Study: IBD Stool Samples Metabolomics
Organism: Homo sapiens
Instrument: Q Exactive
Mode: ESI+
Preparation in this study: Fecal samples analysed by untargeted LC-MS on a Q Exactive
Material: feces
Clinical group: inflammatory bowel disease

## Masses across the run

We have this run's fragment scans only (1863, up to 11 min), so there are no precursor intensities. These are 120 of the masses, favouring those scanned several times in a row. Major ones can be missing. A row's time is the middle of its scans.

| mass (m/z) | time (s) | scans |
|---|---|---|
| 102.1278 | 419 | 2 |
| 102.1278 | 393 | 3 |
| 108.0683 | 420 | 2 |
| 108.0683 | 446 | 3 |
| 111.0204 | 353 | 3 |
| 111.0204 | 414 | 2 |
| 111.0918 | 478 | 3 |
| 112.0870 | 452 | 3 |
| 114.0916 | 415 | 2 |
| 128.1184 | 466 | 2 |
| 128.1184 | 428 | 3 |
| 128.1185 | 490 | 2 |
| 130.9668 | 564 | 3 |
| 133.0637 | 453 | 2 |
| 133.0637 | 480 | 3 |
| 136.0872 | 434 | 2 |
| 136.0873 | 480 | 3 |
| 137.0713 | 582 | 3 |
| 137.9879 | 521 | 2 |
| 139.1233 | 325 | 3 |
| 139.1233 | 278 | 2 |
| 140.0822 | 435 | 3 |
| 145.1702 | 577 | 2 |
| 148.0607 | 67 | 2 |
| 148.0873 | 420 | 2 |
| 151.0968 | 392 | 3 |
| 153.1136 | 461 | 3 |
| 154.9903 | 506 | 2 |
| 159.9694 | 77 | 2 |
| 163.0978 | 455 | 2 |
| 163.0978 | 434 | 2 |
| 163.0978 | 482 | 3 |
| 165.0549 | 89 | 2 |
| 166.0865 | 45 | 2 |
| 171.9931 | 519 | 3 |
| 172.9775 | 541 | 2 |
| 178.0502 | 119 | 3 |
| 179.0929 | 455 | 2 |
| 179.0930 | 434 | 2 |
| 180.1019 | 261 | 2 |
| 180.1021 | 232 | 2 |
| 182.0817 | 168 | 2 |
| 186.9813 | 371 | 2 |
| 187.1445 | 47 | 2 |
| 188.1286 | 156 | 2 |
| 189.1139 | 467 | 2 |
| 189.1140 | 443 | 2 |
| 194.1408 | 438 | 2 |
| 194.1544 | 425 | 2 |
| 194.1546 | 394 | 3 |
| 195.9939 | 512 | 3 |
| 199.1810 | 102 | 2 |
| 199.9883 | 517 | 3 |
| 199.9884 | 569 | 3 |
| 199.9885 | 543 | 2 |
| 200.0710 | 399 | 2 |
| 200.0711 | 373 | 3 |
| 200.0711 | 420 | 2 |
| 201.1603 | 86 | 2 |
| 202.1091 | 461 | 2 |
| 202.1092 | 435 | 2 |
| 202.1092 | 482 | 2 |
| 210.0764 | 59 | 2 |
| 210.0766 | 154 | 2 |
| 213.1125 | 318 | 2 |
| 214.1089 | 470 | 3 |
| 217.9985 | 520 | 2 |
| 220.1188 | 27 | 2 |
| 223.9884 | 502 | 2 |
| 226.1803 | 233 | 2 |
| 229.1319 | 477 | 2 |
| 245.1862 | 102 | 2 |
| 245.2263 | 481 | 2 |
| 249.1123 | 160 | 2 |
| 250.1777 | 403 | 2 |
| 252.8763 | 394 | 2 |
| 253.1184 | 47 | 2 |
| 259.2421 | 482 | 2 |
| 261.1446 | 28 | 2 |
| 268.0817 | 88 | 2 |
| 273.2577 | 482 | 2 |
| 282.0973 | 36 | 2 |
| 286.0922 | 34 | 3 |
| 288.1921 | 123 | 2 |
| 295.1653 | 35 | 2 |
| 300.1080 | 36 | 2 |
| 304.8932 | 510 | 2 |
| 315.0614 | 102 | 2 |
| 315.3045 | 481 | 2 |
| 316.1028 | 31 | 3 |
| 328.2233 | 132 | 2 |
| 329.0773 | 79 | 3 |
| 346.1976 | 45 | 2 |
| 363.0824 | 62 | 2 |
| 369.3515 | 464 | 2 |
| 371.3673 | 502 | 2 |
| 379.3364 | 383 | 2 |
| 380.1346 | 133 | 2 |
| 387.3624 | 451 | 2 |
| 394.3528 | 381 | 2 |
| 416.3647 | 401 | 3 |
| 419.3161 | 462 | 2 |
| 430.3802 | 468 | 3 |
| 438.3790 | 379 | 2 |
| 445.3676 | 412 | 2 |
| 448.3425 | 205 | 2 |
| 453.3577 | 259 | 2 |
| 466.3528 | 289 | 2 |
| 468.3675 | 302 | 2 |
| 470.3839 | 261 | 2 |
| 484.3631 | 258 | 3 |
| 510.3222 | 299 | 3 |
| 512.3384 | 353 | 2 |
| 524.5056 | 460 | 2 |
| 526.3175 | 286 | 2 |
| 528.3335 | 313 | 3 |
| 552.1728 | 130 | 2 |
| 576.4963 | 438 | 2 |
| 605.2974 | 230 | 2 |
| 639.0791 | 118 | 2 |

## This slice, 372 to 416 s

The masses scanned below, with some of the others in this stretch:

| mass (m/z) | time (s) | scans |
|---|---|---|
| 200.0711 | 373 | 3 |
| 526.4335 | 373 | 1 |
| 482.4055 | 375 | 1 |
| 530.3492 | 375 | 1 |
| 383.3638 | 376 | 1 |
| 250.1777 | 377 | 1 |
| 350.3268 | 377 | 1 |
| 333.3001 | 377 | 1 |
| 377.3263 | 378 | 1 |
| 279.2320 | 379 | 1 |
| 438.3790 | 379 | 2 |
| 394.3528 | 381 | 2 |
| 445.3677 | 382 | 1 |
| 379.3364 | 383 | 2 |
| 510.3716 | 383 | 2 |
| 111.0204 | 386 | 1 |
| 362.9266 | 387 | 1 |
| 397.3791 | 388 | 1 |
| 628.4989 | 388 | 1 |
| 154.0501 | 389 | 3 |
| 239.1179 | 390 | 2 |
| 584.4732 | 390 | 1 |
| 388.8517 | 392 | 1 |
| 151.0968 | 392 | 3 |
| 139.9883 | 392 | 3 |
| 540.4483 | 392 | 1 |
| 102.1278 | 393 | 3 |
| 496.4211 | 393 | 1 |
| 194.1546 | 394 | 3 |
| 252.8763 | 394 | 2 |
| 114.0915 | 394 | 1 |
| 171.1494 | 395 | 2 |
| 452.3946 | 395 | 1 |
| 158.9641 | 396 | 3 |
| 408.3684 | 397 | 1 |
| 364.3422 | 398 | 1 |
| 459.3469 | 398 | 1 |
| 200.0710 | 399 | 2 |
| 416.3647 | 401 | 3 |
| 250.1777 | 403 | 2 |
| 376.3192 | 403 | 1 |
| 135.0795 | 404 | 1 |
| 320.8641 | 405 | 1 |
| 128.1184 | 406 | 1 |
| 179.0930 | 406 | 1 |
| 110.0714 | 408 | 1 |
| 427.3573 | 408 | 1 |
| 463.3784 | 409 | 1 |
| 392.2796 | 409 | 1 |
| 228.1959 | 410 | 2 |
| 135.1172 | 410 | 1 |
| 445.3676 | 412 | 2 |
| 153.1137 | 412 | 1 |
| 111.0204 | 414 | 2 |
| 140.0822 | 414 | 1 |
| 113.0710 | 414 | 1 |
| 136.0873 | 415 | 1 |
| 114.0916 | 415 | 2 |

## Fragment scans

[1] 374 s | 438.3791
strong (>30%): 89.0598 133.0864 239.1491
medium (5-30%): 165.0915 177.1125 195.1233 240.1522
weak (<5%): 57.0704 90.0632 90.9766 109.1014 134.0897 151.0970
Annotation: C23H52NO6+; most likely C23H48O6 as [M+NH4]+. No structure assigned. Class: Organooxygen compounds.
Structure candidates for C23H48O6 [M+NH4]+, most likely first:
2-[2-[2-[2-(2-tridecoxyethoxy)ethoxy]ethoxy]ethoxy]ethanol, CCCCCCCCCCCCCOCCOCCOCCOCCOCCO, p=0.13
CCCCCCCCCCCC(C)OCCOCCOCCOCCOCCO (in silico), p=0.08
CCCCCCCC(CCCCC)OCCOCCOCCOCCOCCO, p=0.03
something else, p=0.76
Annotated peaks:
239.1491: C10H23O6+
195.1233: C8H19O5+
165.0915: C10H13O2+
151.0970: C6H15O4+
109.1014: C8H13+
57.0704: C4H9+

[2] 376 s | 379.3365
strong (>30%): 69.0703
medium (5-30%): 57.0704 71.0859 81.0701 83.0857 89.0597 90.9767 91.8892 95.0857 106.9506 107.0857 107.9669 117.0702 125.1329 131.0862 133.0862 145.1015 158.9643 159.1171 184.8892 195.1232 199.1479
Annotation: Ion formula C28H43+; adduct and structure open.
Annotated peaks:
199.1479: C15H19+
159.1171: C12H15+
145.1015: C11H13+
131.0862: C10H11+
125.1329: C9H17+
117.0702: C9H9+
107.0857: C8H11+
95.0857: C7H11+
83.0857: C6H11+
81.0701: C6H9+
71.0859: C5H11+
69.0703: C5H9+
57.0704: C4H9+

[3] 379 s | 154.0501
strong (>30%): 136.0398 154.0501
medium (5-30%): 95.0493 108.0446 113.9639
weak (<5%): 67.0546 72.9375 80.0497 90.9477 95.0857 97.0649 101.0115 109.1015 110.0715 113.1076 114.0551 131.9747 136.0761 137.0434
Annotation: C7H8NO3+; most likely C7H7NO3 as [M+H]+. No structure assigned.
Structure candidates for C7H7NO3 [M+H]+, most likely first:
5-Aminosalicylic acid, Nc1ccc(O)c(C(=O)O)c1, p=0.25
Iso-maleimycin, O=C1NC(=O)C2=C1CC(O)C2, p=0.04
something else, p=0.71
Annotated peaks:
154.0501: C7H8NO3+ precursor
136.0398: C7H6NO2+
108.0446: C6H6NO+
95.0493: C6H7O+
80.0497: C5H6N+
67.0546: C5H7+

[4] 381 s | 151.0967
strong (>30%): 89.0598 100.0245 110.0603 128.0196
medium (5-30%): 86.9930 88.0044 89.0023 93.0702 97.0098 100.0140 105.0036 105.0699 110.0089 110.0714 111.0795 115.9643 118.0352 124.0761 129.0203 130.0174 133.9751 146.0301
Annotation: Ion formula C6H15O4+; adduct and structure open. Some main peaks are unassigned, so the spectrum may be mixed.

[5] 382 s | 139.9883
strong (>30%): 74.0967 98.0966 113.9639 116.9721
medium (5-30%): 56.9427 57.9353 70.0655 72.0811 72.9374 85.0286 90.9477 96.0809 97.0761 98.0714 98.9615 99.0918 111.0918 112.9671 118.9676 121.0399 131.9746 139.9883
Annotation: Likely inorganic or metal-containing ion. This scan alone may not settle the call.

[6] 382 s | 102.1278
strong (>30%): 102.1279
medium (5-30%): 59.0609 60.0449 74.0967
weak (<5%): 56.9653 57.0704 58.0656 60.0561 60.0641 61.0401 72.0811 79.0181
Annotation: Ion formula C6H16N+; adduct and structure open.

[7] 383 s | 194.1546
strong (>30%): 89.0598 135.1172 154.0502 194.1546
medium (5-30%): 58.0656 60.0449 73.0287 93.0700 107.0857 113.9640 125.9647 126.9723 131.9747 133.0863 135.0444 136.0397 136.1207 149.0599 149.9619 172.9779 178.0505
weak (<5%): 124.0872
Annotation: Tentative composition C12H20NO+. This spectrum alone may not be enough to confirm it. Some main peaks are unassigned, so the spectrum may be mixed.

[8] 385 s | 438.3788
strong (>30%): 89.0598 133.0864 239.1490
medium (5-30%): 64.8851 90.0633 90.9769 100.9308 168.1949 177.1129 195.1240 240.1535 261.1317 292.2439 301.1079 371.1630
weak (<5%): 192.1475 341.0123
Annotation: C23H52NO6+; most likely C23H48O6 as [M+NH4]+. No structure assigned.
Structure candidates for C23H48O6 [M+NH4]+, most likely first:
2-[2-[2-[2-(2-tridecoxyethoxy)ethoxy]ethoxy]ethoxy]ethanol, CCCCCCCCCCCCCOCCOCCOCCOCCOCCO, p=0.13
CCCCCCCCCCCC(C)OCCOCCOCCOCCOCCO (in silico), p=0.08
CCCCCCCC(CCCCC)OCCOCCOCCOCCOCCO, p=0.03
something else, p=0.76
Annotated peaks:
239.1490: C10H23O6+
195.1240: C8H19O5+

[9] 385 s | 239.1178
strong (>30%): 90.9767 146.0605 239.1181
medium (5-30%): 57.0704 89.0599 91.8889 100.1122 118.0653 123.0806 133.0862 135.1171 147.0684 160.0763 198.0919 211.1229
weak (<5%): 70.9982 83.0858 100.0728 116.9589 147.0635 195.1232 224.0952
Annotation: Tentative composition C15H15N2O+. This spectrum alone may not be enough to confirm it.
Annotated peaks:
239.1181: C15H15N2O+ precursor
224.0952: C14H12N2O+•
211.1229: C14H15N2+
198.0919: C13H12NO+
160.0763: C10H10NO+
147.0684: C9H9NO+•
146.0605: C9H8NO+
123.0806: C8H11O+
118.0653: C8H8N+
57.0704: C4H9+

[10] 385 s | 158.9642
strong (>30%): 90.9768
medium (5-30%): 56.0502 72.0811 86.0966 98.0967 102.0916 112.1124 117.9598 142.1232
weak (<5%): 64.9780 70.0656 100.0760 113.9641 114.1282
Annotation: Unknown.

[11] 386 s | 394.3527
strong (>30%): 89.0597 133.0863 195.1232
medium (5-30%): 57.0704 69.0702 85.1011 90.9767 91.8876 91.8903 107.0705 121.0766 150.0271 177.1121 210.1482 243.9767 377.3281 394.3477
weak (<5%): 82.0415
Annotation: C21H48NO5+; most likely C21H44O5 as [M+NH4]+. No structure assigned.
Structure candidates for C21H44O5 [M+NH4]+, most likely first:
2-[2-[2-(2-tridecoxyethoxy)ethoxy]ethoxy]ethanol, CCCCCCCCCCCCCOCCOCCOCCOCCO, p=0.13
2-[2-[2-(2-tridecan-7-yloxyethoxy)ethoxy]ethoxy]ethanol, CCCCCCC(CCCCCC)OCCOCCOCCOCCO, p=0.06
CCCCCCCCCCCC(C)OCCOCCOCCOCCO (in silico), p=0.04
something else, p=0.77
Annotated peaks:
377.3281: C21H45O5+
195.1232: C8H19O5+
107.0705: C4H11O3+
85.1011: C6H13+
69.0702: C5H9+
57.0704: C4H9+

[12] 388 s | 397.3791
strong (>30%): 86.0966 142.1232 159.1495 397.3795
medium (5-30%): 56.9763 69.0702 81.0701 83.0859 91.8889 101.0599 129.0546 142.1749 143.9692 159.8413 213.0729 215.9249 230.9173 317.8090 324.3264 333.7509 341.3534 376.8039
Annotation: C24H49N2O2+; most likely C24H48N2O2 as [M+H]+. No structure assigned.
Structure candidates for C24H48N2O2 [M+H]+, most likely first:
CCCCCCCCCCCCCCCC(=O)NCCCCCNC(=O)CC (in silico), p=0.13
something else, p=0.87
Annotated peaks:
397.3795: C24H49N2O2+ precursor
341.3534: C21H45N2O+
324.3264: C21H42NO+
159.1495: C8H19N2O+
142.1232: C8H16NO+
101.0599: C5H9O2+
86.0966: C5H12N+
83.0859: C6H11+
81.0701: C6H9+
69.0702: C5H9+

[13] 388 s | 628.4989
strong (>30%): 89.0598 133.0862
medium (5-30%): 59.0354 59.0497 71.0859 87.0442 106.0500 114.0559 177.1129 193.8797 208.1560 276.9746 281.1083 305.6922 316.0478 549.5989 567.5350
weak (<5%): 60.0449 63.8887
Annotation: Ion formula C32H70NO10+; adduct and structure open. Class: Organooxygen compounds.
Annotated peaks:
177.1129: C8H17O4+
133.0862: C6H13O3+
89.0598: C4H9O2+
87.0442: C4H7O2+
71.0859: C5H11+
59.0497: C3H7O+

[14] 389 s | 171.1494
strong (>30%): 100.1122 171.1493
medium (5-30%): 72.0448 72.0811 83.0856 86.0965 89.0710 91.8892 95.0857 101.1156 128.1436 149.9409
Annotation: C9H19N2O+; most likely C9H18N2O as [M+H]+. No structure assigned.
Structure candidates for C9H18N2O [M+H]+, most likely first:
3-amino-N-cyclohexylpropanamide, NCCC(=O)NC1CCCCC1, p=0.04
1-Cyclohexyl-3-ethylurea, CCNC(=O)NC1CCCCC1, p=0.04
2-amino-N-cyclohexylpropanamide, CC(N)C(=O)NC1CCCCC1, p=0.03
something else, p=0.89
Annotated peaks:
171.1493: C9H19N2O+ precursor
128.1436: C8H18N+
100.1122: C6H14N+
95.0857: C7H11+
89.0710: C3H9N2O+
86.0965: C5H12N+
83.0856: C6H11+
72.0811: C4H10N+
72.0448: C3H6NO+

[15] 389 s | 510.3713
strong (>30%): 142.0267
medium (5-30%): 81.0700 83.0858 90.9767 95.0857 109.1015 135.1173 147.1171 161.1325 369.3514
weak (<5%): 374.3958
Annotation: Tentatively CC(C)CCCC(C)C1CCC2C3CC=C4CC(OP(=O)(O)OCCN)CCC4(C)C3CCC12C or a related isomer (C29H52NO4P, [M+H]+).
Annotated peaks:
369.3514: C27H45+
161.1325: C12H17+
147.1171: C11H15+
142.0267: C2H9NO4P+
135.1173: C10H15+
109.1015: C8H13+
95.0857: C7H11+
83.0858: C6H11+
81.0700: C6H9+

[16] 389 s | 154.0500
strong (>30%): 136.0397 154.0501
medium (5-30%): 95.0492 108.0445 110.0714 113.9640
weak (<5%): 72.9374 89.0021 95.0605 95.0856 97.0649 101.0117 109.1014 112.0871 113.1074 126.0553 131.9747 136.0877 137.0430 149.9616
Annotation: C7H8NO3+; most likely C7H7NO3 as [M+H]+. No structure assigned.
Structure candidates for C7H7NO3 [M+H]+, most likely first:
5-Aminosalicylic acid, Nc1ccc(O)c(C(=O)O)c1, p=0.25
Iso-maleimycin, O=C1NC(=O)C2=C1CC(O)C2, p=0.04
something else, p=0.71
Annotated peaks:
154.0501: C7H8NO3+ precursor
136.0397: C7H6NO2+
126.0553: C6H8NO2+
108.0445: C6H6NO+
95.0492: C6H7O+

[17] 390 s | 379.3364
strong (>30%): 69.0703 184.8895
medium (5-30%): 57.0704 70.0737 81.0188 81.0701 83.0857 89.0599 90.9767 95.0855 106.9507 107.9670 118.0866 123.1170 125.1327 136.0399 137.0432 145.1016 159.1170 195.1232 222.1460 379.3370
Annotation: Tentative composition C28H43+. This spectrum alone may not be enough to confirm it.
Structure candidates, most likely first:
Ergosterol, CC(C)C(C)C=CC(C)C1CCC2C3=CC=C4CC(O)CCC4(C)C3CCC21C as [M+H-H2O]+, p=0.14
CC(C)C(C)C=CC(C)C1CCC2C3C(O)C=C4CC(O)CCC4(C)C3CCC12C as [M+H-2H2O]+, p=0.04
something else, p=0.82
Annotated peaks:
379.3370: C28H43+ precursor
159.1170: C12H15+
145.1016: C11H13+
125.1327: C9H17+
123.1170: C9H15+
95.0855: C7H11+
83.0857: C6H11+
81.0701: C6H9+
69.0703: C5H9+
57.0704: C4H9+

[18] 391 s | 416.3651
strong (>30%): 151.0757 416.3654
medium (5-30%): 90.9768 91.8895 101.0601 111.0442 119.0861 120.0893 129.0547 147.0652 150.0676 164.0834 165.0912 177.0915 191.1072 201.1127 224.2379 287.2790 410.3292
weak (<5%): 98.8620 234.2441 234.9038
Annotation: Low-mass fragments fit 129.0547 C6H9O3+, 119.0861 C9H11+, 111.0442 C6H7O2+, 101.0601 C5H9O2+.

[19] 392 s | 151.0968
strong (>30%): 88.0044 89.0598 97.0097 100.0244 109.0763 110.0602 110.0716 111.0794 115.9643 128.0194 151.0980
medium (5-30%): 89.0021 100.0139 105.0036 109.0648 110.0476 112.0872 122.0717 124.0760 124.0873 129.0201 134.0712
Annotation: Ion formula C6H15O4+; adduct and structure open. This scan alone may not settle the call. Some main peaks are unassigned, so the spectrum may be mixed.

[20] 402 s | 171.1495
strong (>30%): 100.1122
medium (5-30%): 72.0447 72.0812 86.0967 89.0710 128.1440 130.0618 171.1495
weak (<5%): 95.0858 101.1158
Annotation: C9H19N2O+; most likely C9H18N2O as [M+H]+. No structure assigned.
Structure candidates for C9H18N2O [M+H]+, most likely first:
3-amino-N-cyclohexylpropanamide, NCCC(=O)NC1CCCCC1, p=0.04
1-Cyclohexyl-3-ethylurea, CCNC(=O)NC1CCCCC1, p=0.04
2-amino-N-cyclohexylpropanamide, CC(N)C(=O)NC1CCCCC1, p=0.03
something else, p=0.89
Annotated peaks:
171.1495: C9H19N2O+ precursor
128.1440: C8H18N+
100.1122: C6H14N+
95.0858: C7H11+
89.0710: C3H9N2O+
86.0967: C5H12N+
72.0812: C4H10N+
72.0447: C3H6NO+

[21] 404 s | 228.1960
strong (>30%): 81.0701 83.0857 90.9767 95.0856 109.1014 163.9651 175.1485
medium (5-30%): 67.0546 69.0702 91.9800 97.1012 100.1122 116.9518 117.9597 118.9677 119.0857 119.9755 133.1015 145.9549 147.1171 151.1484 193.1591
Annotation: Ion formula C13H26NO2+; adduct and structure open.
Annotated peaks:
193.1591: C13H21O+
175.1485: C13H19+
151.1484: C11H19+
147.1171: C11H15+
133.1015: C10H13+
119.0857: C9H11+
109.1014: C8H13+
100.1122: C6H14N+
97.1012: C7H13+
95.0856: C7H11+
83.0857: C6H11+
81.0701: C6H9+
69.0702: C5H9+
67.0546: C5H7+

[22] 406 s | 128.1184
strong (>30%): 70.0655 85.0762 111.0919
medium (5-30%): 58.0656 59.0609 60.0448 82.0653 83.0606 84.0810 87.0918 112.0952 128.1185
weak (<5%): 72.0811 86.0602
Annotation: Ion formula C6H14N3+; adduct and structure open.
Structure candidates for C6H13N3 [M+H]+, most likely first:
2-(2-methyl-4,5-dihydroimidazol-1-yl)ethanamine, CC1=NCCN1CCN, p=0.10
something else, p=0.90
Annotated peaks:
128.1185: C6H14N3+ precursor
111.0919: C6H11N2+
87.0918: C4H11N2+
85.0762: C4H9N2+
84.0810: C5H10N+
83.0606: C4H7N2+
82.0653: C5H8N+
72.0811: C4H10N+
70.0655: C4H8N+
59.0609: C2H7N2+
58.0656: C3H8N+

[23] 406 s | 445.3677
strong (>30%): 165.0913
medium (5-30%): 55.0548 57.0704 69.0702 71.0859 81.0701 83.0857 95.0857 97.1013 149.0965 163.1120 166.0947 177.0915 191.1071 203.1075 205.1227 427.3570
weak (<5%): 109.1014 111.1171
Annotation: Ion formula C29H49O3+; adduct and structure open.
Annotated peaks:
427.3570: C29H47O2+
205.1227: C13H17O2+
203.1075: C13H15O2+
191.1071: C12H15O2+
177.0915: C11H13O2+
165.0913: C10H13O2+
163.1120: C11H15O+
149.0965: C10H13O+
111.1171: C8H15+
109.1014: C8H13+
97.1013: C7H13+
95.0857: C7H11+
83.0857: C6H11+
81.0701: C6H9+
71.0859: C5H11+
69.0702: C5H9+
57.0704: C4H9+
55.0548: C4H7+

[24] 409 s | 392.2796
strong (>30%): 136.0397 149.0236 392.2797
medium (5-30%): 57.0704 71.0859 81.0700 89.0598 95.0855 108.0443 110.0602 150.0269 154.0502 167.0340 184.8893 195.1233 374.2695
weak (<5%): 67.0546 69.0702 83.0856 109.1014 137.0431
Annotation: Ion formula C23H38NO4+; adduct and structure open.
Annotated peaks:
392.2797: C23H38NO4+ precursor
374.2695: C23H36NO3+
167.0340: C8H7O4+
154.0502: C7H8NO3+
149.0236: C8H5O3+
136.0397: C7H6NO2+
110.0602: C6H8NO+
109.1014: C8H13+
108.0443: C6H6NO+
95.0855: C7H11+
83.0856: C6H11+
81.0700: C6H9+
71.0859: C5H11+
69.0702: C5H9+
67.0546: C5H7+
57.0704: C4H9+

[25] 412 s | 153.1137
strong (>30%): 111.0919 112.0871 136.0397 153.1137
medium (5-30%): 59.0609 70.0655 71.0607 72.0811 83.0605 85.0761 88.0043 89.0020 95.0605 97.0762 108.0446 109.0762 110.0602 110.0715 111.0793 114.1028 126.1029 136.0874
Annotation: Ion formula C7H13N4+; adduct and structure open.
Annotated peaks:
153.1137: C7H13N4+ precursor
136.0874: C7H10N3+
126.1029: C6H12N3+
114.1028: C5H12N3+
112.0871: C5H10N3+
111.0919: C6H11N2+
110.0715: C5H8N3+
109.0762: C6H9N2+
97.0762: C5H9N2+
95.0605: C5H7N2+
85.0761: C4H9N2+
83.0605: C4H7N2+
72.0811: C4H10N+
71.0607: C3H7N2+
70.0655: C4H8N+
59.0609: C2H7N2+

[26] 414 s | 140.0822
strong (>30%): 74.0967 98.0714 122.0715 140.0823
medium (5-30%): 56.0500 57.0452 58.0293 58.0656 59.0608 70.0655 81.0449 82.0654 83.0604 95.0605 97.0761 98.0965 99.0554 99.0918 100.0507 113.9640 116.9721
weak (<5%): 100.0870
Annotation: C6H10N3O+; most likely C6H9N3O as [M+H]+. No structure assigned.
Annotated peaks:
140.0823: C6H10N3O+ precursor
122.0715: C6H8N3+
100.0507: C3H6N3O+
99.0554: C4H7N2O+
98.0714: C4H8N3+
97.0761: C5H9N2+
95.0605: C5H7N2+
83.0604: C4H7N2+
82.0654: C5H8N+
81.0449: C4H5N2+
70.0655: C4H8N+
59.0608: C2H7N2+
58.0656: C3H8N+
58.0293: C2H4NO+
57.0452: C2H5N2+
56.0500: C3H6N+

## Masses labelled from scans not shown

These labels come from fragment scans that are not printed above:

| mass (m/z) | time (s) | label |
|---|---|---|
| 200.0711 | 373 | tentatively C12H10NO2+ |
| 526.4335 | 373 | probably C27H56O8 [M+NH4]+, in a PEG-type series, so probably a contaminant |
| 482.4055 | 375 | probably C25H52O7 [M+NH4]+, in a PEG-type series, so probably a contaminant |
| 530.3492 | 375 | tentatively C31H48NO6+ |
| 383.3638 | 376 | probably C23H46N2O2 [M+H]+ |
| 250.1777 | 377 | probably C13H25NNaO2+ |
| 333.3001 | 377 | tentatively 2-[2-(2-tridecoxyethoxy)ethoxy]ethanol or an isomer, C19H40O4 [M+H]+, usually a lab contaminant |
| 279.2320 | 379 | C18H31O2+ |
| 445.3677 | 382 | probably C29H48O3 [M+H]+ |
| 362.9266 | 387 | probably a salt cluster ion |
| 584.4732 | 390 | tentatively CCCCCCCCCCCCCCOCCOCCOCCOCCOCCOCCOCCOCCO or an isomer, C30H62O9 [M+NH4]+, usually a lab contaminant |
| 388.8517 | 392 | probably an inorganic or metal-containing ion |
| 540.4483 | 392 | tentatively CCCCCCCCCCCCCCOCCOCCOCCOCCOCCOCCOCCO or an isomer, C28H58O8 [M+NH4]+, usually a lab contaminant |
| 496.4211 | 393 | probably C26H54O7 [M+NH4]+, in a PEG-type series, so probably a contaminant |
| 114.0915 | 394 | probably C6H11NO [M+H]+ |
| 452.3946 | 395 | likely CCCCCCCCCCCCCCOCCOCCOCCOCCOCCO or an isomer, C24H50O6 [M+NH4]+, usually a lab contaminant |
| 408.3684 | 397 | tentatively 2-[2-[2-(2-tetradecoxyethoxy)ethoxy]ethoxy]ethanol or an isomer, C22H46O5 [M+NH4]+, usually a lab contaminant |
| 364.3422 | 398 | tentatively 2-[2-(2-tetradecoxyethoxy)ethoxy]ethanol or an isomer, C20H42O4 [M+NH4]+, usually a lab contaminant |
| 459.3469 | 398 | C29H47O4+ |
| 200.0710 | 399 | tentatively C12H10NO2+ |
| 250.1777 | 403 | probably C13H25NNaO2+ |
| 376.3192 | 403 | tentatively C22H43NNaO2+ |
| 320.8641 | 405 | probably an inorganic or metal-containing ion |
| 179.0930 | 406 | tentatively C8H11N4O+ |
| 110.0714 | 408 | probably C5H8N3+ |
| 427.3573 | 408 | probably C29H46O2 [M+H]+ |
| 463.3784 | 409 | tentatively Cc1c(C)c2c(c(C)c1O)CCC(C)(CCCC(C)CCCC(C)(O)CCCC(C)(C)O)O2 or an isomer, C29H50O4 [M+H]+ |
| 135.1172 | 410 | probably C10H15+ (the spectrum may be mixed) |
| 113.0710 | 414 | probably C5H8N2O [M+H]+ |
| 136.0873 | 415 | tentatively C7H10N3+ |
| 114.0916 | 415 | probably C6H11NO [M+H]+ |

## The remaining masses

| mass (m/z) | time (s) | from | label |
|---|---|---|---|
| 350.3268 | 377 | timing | probably [M+NH4]+ of the molecule that gives 333.3001 (tentatively 2-[2-(2-tridecoxyethoxy)ethoxy]ethanol or an isomer), usually a lab contaminant |
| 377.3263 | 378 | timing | probably [M+H]+ of the molecule that gives 394.3528 (C21H44O5), in a PEG-type series, so probably a contaminant |
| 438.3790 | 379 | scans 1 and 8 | probably C23H48O6 [M+NH4]+, in a PEG-type series, so probably a contaminant |
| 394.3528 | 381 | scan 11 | probably C21H44O5 [M+NH4]+, in a PEG-type series, so probably a contaminant |
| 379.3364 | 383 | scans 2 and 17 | C28H43+ |
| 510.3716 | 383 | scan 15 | tentatively CC(C)CCCC(C)C1CCC2C3CC=C4CC(OP(=O)(O)OCCN)CCC4(C)C3CCC12C or an isomer, C29H52NO4P [M+H]+ |
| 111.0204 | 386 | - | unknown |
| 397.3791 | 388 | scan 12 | probably C24H48N2O2 [M+H]+ |
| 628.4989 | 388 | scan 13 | C32H70NO10+, in a PEG-type series, so probably a contaminant |
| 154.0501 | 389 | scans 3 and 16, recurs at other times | probably C7H7NO3 [M+H]+ (perhaps background, or a peak's tail) |
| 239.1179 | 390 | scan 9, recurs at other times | tentatively C15H15N2O+ (perhaps background, or a peak's tail) |
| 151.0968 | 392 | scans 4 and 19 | probably C6H15O4+ (the spectrum may be mixed) |
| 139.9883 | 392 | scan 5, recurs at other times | probably an inorganic or metal-containing ion (perhaps background, or a peak's tail) |
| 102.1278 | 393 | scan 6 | probably C6H16N+ |
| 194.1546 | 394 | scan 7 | tentatively C12H20NO+ (the spectrum may be mixed) |
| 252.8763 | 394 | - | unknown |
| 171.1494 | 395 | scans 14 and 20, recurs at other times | probably C9H18N2O [M+H]+ (perhaps background, or a peak's tail) |
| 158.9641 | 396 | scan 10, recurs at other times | unknown (perhaps background, or a peak's tail) |
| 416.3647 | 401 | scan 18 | unknown |
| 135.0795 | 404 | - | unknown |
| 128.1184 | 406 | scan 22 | C6H14N3+ |
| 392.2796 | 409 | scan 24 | C23H38NO4+ |
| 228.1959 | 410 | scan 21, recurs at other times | C13H26NO2+ (perhaps background, or a peak's tail) |
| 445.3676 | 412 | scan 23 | C29H49O3+ |
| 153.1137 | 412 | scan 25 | C7H13N4+ |
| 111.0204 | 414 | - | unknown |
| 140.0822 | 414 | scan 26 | probably C6H9N3O [M+H]+ |

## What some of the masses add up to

- At 377 s, 2 masses probably come from one molecule, tentatively 2-[2-(2-tridecoxyethoxy)ethoxy]ethanol or an isomer (C19H40O4), usually a lab contaminant: 333.3001 [M+H]+ and 350.3268 [M+NH4]+.
- At 381 s, 2 masses probably come from one molecule, C21H44O5, in a PEG-type series, so probably a contaminant: 394.3528 [M+NH4]+ and 377.3263 [M+H]+.